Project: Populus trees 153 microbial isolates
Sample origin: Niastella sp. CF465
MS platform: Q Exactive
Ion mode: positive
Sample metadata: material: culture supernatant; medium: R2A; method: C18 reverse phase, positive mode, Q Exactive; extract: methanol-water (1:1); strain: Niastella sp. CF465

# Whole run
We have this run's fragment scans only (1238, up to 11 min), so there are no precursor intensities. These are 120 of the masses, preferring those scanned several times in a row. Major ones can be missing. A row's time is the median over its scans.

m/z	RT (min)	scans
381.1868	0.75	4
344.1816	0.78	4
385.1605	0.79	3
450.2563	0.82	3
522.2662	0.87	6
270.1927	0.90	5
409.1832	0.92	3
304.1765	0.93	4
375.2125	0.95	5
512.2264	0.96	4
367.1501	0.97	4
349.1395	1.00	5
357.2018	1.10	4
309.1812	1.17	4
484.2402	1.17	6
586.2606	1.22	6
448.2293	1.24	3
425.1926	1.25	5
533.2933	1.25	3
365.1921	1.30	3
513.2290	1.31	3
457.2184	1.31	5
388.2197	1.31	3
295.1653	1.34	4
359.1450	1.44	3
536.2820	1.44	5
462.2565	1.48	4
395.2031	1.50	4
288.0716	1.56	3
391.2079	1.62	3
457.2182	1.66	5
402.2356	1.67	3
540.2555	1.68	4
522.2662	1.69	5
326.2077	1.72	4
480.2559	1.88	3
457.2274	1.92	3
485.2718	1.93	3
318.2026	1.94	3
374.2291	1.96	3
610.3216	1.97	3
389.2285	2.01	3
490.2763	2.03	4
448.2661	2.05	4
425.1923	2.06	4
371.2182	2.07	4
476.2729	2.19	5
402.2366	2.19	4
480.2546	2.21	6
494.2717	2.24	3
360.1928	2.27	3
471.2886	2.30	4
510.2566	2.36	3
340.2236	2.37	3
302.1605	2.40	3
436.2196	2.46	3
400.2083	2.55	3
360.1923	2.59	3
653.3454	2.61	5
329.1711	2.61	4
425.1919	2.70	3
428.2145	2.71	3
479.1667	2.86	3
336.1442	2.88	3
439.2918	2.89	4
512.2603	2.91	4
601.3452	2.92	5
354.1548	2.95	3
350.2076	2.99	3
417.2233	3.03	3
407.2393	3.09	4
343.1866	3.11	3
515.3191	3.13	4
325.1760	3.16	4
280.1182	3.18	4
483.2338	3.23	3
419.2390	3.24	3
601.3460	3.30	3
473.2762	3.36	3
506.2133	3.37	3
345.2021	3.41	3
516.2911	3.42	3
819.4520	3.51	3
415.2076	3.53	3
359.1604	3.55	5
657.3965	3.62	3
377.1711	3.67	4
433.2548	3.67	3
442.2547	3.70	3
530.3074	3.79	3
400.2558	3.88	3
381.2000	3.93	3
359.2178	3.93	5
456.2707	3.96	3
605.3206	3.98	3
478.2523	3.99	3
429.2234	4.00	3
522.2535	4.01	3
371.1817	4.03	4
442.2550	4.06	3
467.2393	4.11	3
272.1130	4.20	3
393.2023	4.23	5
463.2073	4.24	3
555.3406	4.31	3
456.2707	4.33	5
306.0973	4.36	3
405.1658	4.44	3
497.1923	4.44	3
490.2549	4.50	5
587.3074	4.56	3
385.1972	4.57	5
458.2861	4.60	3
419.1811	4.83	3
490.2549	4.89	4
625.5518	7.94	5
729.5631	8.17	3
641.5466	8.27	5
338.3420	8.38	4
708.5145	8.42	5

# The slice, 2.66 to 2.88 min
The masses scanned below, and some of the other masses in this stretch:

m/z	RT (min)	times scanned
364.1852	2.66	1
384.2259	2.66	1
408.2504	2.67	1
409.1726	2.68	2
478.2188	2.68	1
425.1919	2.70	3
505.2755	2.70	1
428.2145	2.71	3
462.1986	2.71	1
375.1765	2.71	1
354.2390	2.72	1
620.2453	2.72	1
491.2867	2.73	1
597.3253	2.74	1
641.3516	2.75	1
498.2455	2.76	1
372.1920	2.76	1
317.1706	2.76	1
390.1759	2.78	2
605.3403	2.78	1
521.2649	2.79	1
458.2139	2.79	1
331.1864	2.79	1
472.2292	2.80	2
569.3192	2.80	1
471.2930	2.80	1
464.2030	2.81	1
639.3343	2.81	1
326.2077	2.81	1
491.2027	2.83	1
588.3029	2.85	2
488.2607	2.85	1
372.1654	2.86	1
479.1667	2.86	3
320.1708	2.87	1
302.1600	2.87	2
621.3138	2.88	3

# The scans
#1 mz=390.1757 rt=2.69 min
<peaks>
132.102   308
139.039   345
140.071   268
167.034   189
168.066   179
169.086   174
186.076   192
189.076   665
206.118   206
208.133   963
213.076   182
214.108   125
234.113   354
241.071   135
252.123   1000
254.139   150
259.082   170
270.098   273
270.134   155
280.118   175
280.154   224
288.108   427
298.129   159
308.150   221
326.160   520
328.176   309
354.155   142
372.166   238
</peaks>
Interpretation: Ion formula C17H28NO9+; adduct and structure open. Class: Carboxylic acids and derivatives.

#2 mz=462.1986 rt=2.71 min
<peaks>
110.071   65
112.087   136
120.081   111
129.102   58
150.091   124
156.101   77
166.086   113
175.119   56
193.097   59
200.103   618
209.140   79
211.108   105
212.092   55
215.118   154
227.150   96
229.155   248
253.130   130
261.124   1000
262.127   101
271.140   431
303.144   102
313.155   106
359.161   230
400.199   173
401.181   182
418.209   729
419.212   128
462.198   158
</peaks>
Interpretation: Losses from the precursor: CO2 to 418.209. Low-mass fragments fit 150.091 C9H12NO+, 112.087 C5H10N3+, 110.071 C5H8N3+. Tentative formulas, best first: C21H28N5O7+ 0.32. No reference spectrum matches.

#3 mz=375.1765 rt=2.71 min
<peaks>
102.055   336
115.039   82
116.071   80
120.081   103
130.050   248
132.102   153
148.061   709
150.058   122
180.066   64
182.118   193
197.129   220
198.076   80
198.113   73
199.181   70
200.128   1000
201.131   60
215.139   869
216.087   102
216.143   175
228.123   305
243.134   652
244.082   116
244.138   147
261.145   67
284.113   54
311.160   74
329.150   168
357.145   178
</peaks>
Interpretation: Ion C16H27N2O8+, likely [M+H]+ of C16H26N2O8; structure open. Class: Carboxylic acids and derivatives.

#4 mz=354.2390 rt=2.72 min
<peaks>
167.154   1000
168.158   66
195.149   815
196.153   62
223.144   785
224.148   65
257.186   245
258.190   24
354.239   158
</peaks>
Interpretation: Ion C18H32N3O4+, likely [M+H]+ of C18H31N3O4; structure open. Class: Carboxylic acids and derivatives.

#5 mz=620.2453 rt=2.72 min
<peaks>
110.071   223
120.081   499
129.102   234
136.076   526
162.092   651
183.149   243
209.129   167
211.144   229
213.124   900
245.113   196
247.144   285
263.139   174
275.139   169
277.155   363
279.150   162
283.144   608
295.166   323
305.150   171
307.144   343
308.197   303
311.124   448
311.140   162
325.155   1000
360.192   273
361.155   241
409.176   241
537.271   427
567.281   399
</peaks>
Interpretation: Low-mass fragments fit 136.076 C8H10NO+, 110.071 C5H8N3+. Possible markers: 136.076 (tyrosine immonium), 110.071 (histidine immonium). Tentative formulas, best first: C29H38N3O12+ 0.18. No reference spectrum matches.

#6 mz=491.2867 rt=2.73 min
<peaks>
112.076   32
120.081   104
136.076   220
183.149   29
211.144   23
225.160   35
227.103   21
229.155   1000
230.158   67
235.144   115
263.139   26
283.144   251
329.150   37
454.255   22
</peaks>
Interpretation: Ion C25H39N4O6+, likely [M+H]+ of C25H38N4O6; structure open. Class: Carboxylic acids and derivatives.
Candidates for C25H38N4O6 [M+H]+, with the chance of each: tyrosyl-l-valyl-l-prolyl-l-leucine, CC(C)CC(NC(=O)C1CCCN1C(=O)C(NC(=O)C(N)Cc1ccc(O)cc1)C(C)C)C(=O)O, p=0.46; CCC(C)C(NC(=O)C1CCCN1C(=O)C(NC(=O)C(N)Cc1ccc(O)cc1)C(C)C)C(=O)O (in silico), p=0.09; something else, p=0.45

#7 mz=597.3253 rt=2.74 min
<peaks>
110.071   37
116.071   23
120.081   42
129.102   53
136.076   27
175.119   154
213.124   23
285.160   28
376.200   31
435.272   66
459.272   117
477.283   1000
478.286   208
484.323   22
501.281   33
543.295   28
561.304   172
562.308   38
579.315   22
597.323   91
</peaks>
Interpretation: Losses from the precursor: 2 H2O to 561.304. Formula: undetermined. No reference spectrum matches.

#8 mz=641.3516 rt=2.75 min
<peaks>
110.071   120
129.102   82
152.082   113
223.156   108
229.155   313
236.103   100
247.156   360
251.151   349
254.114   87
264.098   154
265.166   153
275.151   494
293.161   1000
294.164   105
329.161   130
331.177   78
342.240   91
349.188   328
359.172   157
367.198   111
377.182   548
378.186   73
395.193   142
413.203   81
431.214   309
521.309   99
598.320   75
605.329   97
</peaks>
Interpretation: Ion C29H49N6O10+, likely [M+H]+ of C29H48N6O10; structure open. A better scan would help confirm this.

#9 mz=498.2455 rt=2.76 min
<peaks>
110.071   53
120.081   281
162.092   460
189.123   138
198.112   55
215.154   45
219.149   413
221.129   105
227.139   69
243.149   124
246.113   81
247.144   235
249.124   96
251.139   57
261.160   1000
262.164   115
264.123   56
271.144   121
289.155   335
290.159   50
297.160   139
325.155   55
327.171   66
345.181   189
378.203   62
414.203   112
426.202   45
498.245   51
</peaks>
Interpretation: Ion C23H36N3O9+, likely [M+H]+ of C23H35N3O9; structure open.

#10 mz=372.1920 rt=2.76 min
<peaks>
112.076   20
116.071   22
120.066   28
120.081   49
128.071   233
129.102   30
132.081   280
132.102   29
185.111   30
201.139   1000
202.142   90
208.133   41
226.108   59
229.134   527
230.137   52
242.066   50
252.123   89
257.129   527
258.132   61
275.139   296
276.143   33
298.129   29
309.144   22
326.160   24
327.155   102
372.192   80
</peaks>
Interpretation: Ion C20H26N3O4+, likely [M+H]+ of C20H25N3O4; structure open. Class: Carboxylic acids and derivatives.

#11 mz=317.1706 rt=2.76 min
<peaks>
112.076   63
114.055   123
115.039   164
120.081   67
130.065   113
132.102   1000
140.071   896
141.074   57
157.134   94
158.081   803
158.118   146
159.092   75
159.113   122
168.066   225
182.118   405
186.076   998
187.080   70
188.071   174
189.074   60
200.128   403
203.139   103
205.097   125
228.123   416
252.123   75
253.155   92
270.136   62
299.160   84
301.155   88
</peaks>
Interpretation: Ion C14H25N2O6+, likely [M+H]+ of C14H24N2O6; structure open. Class: Carboxylic acids and derivatives.

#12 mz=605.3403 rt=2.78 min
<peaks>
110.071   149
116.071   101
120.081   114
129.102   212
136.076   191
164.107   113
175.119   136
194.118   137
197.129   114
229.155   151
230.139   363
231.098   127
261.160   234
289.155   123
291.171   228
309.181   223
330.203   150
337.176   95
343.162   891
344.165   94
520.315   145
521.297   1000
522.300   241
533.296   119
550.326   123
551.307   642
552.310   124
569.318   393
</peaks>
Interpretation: Losses from the precursor: 3 H2O to 551.307. Low-mass fragments fit 164.107 C10H14NO+, 136.076 C8H10NO+, 116.071 C5H10NO2+, 110.071 C5H8N3+. Possible markers: 136.076 (tyrosine immonium). Tentative formulas, best first: C28H53N4O6S2+ 0.13. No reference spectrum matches.

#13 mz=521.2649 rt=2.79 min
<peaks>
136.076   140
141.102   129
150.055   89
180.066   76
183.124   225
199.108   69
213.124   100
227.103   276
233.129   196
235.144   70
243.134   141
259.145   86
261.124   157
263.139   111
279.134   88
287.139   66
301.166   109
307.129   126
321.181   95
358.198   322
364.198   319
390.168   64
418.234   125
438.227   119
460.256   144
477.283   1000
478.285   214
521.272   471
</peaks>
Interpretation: Low-mass fragments fit 141.102 C7H13N2O+, 136.076 C8H10NO+. Formula: undetermined. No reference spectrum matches.

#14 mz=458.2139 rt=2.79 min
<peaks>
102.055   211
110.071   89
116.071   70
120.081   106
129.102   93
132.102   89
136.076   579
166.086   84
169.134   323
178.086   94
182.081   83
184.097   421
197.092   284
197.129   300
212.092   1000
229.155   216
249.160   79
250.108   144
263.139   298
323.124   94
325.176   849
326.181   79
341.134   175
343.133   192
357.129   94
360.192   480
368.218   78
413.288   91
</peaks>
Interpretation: Ion C20H32N3O9+, likely [M+H]+ of C20H31N3O9; structure open.

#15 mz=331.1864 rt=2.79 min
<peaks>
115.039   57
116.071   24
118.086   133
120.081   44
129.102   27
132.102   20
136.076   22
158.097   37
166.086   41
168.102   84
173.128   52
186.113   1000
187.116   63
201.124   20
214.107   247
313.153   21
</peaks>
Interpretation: Ion C15H27N2O6+, likely [M+H]+ of C15H26N2O6; structure open. Class: Carboxylic acids and derivatives.

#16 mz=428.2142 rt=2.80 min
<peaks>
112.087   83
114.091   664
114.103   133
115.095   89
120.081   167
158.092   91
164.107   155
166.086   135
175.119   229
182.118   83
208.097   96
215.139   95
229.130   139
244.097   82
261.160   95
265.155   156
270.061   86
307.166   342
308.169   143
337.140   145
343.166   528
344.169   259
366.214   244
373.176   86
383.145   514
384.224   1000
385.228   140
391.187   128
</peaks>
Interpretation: Losses from the precursor: CO2 to 384.224. Low-mass fragments fit 164.107 C10H14NO+, 158.092 C6H12N3O2+, 114.103 C5H12N3+, 114.091 C6H12NO+, 112.087 C5H10N3+. Tentative formulas, best first: C18H30N5O7+ 0.10. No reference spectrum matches.

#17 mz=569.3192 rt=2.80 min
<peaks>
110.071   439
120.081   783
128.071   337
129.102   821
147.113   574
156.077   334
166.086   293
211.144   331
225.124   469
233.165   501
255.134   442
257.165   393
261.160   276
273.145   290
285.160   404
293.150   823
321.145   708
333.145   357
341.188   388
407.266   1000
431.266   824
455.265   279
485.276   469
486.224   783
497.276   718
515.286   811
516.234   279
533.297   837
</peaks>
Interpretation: Losses from the precursor: 2 H2O to 533.297, 3 H2O to 515.286, C6H10O5 to 407.266. Ion C27H45N4O9+, likely [M+H]+ of C27H44N4O9; structure open.

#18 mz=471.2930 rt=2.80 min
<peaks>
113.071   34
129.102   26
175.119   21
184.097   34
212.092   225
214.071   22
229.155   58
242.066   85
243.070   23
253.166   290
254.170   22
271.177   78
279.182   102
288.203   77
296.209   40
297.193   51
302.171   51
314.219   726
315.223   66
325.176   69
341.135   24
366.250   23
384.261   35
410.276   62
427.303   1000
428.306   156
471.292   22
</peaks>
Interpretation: Losses from the precursor: CO2 to 427.303. Formula: undetermined. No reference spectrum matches.

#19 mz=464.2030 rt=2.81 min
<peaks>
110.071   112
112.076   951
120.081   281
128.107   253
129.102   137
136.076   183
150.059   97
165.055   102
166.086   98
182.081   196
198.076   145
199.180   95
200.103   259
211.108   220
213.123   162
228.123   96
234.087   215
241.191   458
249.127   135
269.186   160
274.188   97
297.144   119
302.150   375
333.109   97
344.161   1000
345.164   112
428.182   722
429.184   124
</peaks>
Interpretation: Ion C22H30N3O8+, likely [M+H]+ of C22H29N3O8; structure open.

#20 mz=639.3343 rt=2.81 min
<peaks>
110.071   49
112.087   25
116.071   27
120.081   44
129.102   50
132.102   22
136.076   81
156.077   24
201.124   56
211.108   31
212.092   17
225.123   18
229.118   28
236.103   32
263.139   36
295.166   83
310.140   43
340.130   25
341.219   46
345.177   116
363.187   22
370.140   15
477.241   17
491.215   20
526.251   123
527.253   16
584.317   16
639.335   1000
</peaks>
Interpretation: Best ion formula, uncertain: C27H48N6NaO10+. A better scan would help confirm this.

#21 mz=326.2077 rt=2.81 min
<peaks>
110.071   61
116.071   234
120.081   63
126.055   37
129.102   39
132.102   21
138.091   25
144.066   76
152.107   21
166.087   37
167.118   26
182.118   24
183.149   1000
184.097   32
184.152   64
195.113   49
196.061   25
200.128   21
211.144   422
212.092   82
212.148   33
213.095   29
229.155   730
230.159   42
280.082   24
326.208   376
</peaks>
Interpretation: Ion C16H28N3O4+, likely [M+H]+ of C16H27N3O4; structure open. Class: Polypeptides.
Candidates for C16H27N3O4 [M+H]+, with the chance of each: Pro-Ile-Pro, CCC(C)C(NC(=O)C1CCCN1)C(=O)N1CCCC1C(=O)O, p=0.20; Pro-Pro-Ile, CCC(C)C(NC(=O)C1CCCN1C(=O)C1CCCN1)C(=O)O, p=0.11; Pro-Leu-Pro, CC(C)CC(NC(=O)C1CCCN1)C(=O)N1CCCC1C(=O)O, p=0.08; Pro-Pro-Leu, CC(C)CC(NC(=O)C1CCCN1C(=O)C1CCCN1)C(=O)O, p=0.05; something else, p=0.56

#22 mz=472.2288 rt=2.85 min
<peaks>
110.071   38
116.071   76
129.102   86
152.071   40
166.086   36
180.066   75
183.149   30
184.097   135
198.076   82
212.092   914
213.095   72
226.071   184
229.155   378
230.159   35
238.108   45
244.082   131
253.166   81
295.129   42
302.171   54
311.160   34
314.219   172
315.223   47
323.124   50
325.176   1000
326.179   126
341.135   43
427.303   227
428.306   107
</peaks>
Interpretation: Ion C21H34N3O9+, likely [M+H]+ of C21H33N3O9; structure open.

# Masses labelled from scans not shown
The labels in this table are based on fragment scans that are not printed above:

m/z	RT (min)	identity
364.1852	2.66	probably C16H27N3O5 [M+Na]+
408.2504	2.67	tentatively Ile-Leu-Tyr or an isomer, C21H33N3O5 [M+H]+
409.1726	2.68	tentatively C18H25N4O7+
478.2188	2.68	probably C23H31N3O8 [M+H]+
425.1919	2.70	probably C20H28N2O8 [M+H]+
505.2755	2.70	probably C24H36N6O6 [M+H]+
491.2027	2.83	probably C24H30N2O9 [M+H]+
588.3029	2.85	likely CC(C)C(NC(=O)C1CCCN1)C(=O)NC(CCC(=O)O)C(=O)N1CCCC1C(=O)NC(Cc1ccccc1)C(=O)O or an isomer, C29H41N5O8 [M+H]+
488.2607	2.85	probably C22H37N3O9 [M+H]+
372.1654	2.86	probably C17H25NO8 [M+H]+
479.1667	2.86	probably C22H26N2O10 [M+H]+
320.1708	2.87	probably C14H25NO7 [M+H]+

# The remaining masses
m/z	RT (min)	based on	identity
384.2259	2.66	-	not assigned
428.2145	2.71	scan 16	not assigned
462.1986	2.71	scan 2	not assigned
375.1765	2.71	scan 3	probably C16H26N2O8 [M+H]+
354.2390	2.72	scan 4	probably C18H31N3O4 [M+H]+
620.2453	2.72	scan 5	not assigned
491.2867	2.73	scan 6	probably C25H38N4O6 [M+H]+
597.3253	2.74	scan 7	not assigned
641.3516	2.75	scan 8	probably C29H48N6O10 [M+H]+
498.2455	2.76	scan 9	probably C23H35N3O9 [M+H]+
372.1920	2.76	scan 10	probably C20H25N3O4 [M+H]+
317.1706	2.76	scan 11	probably C14H24N2O6 [M+H]+
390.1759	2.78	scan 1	C17H28NO9+
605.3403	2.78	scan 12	not assigned
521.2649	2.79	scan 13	not assigned
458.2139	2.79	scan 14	probably C20H31N3O9 [M+H]+
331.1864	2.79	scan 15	probably C15H26N2O6 [M+H]+
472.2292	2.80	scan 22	probably C21H33N3O9 [M+H]+
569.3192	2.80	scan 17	probably C27H44N4O9 [M+H]+
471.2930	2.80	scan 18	not assigned
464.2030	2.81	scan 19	probably C22H29N3O8 [M+H]+
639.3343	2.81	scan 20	tentatively C27H48N6NaO10+
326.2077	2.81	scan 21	probably C16H27N3O4 [M+H]+
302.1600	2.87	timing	probably [M+H-H2O]+ of the molecule that gives 320.1708 (C14H25NO7)
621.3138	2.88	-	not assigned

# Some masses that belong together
- At 2.87 min, 2 masses probably come from one molecule, C14H25NO7: 320.1708 [M+H]+ and 302.1600 [M+H-H2O]+.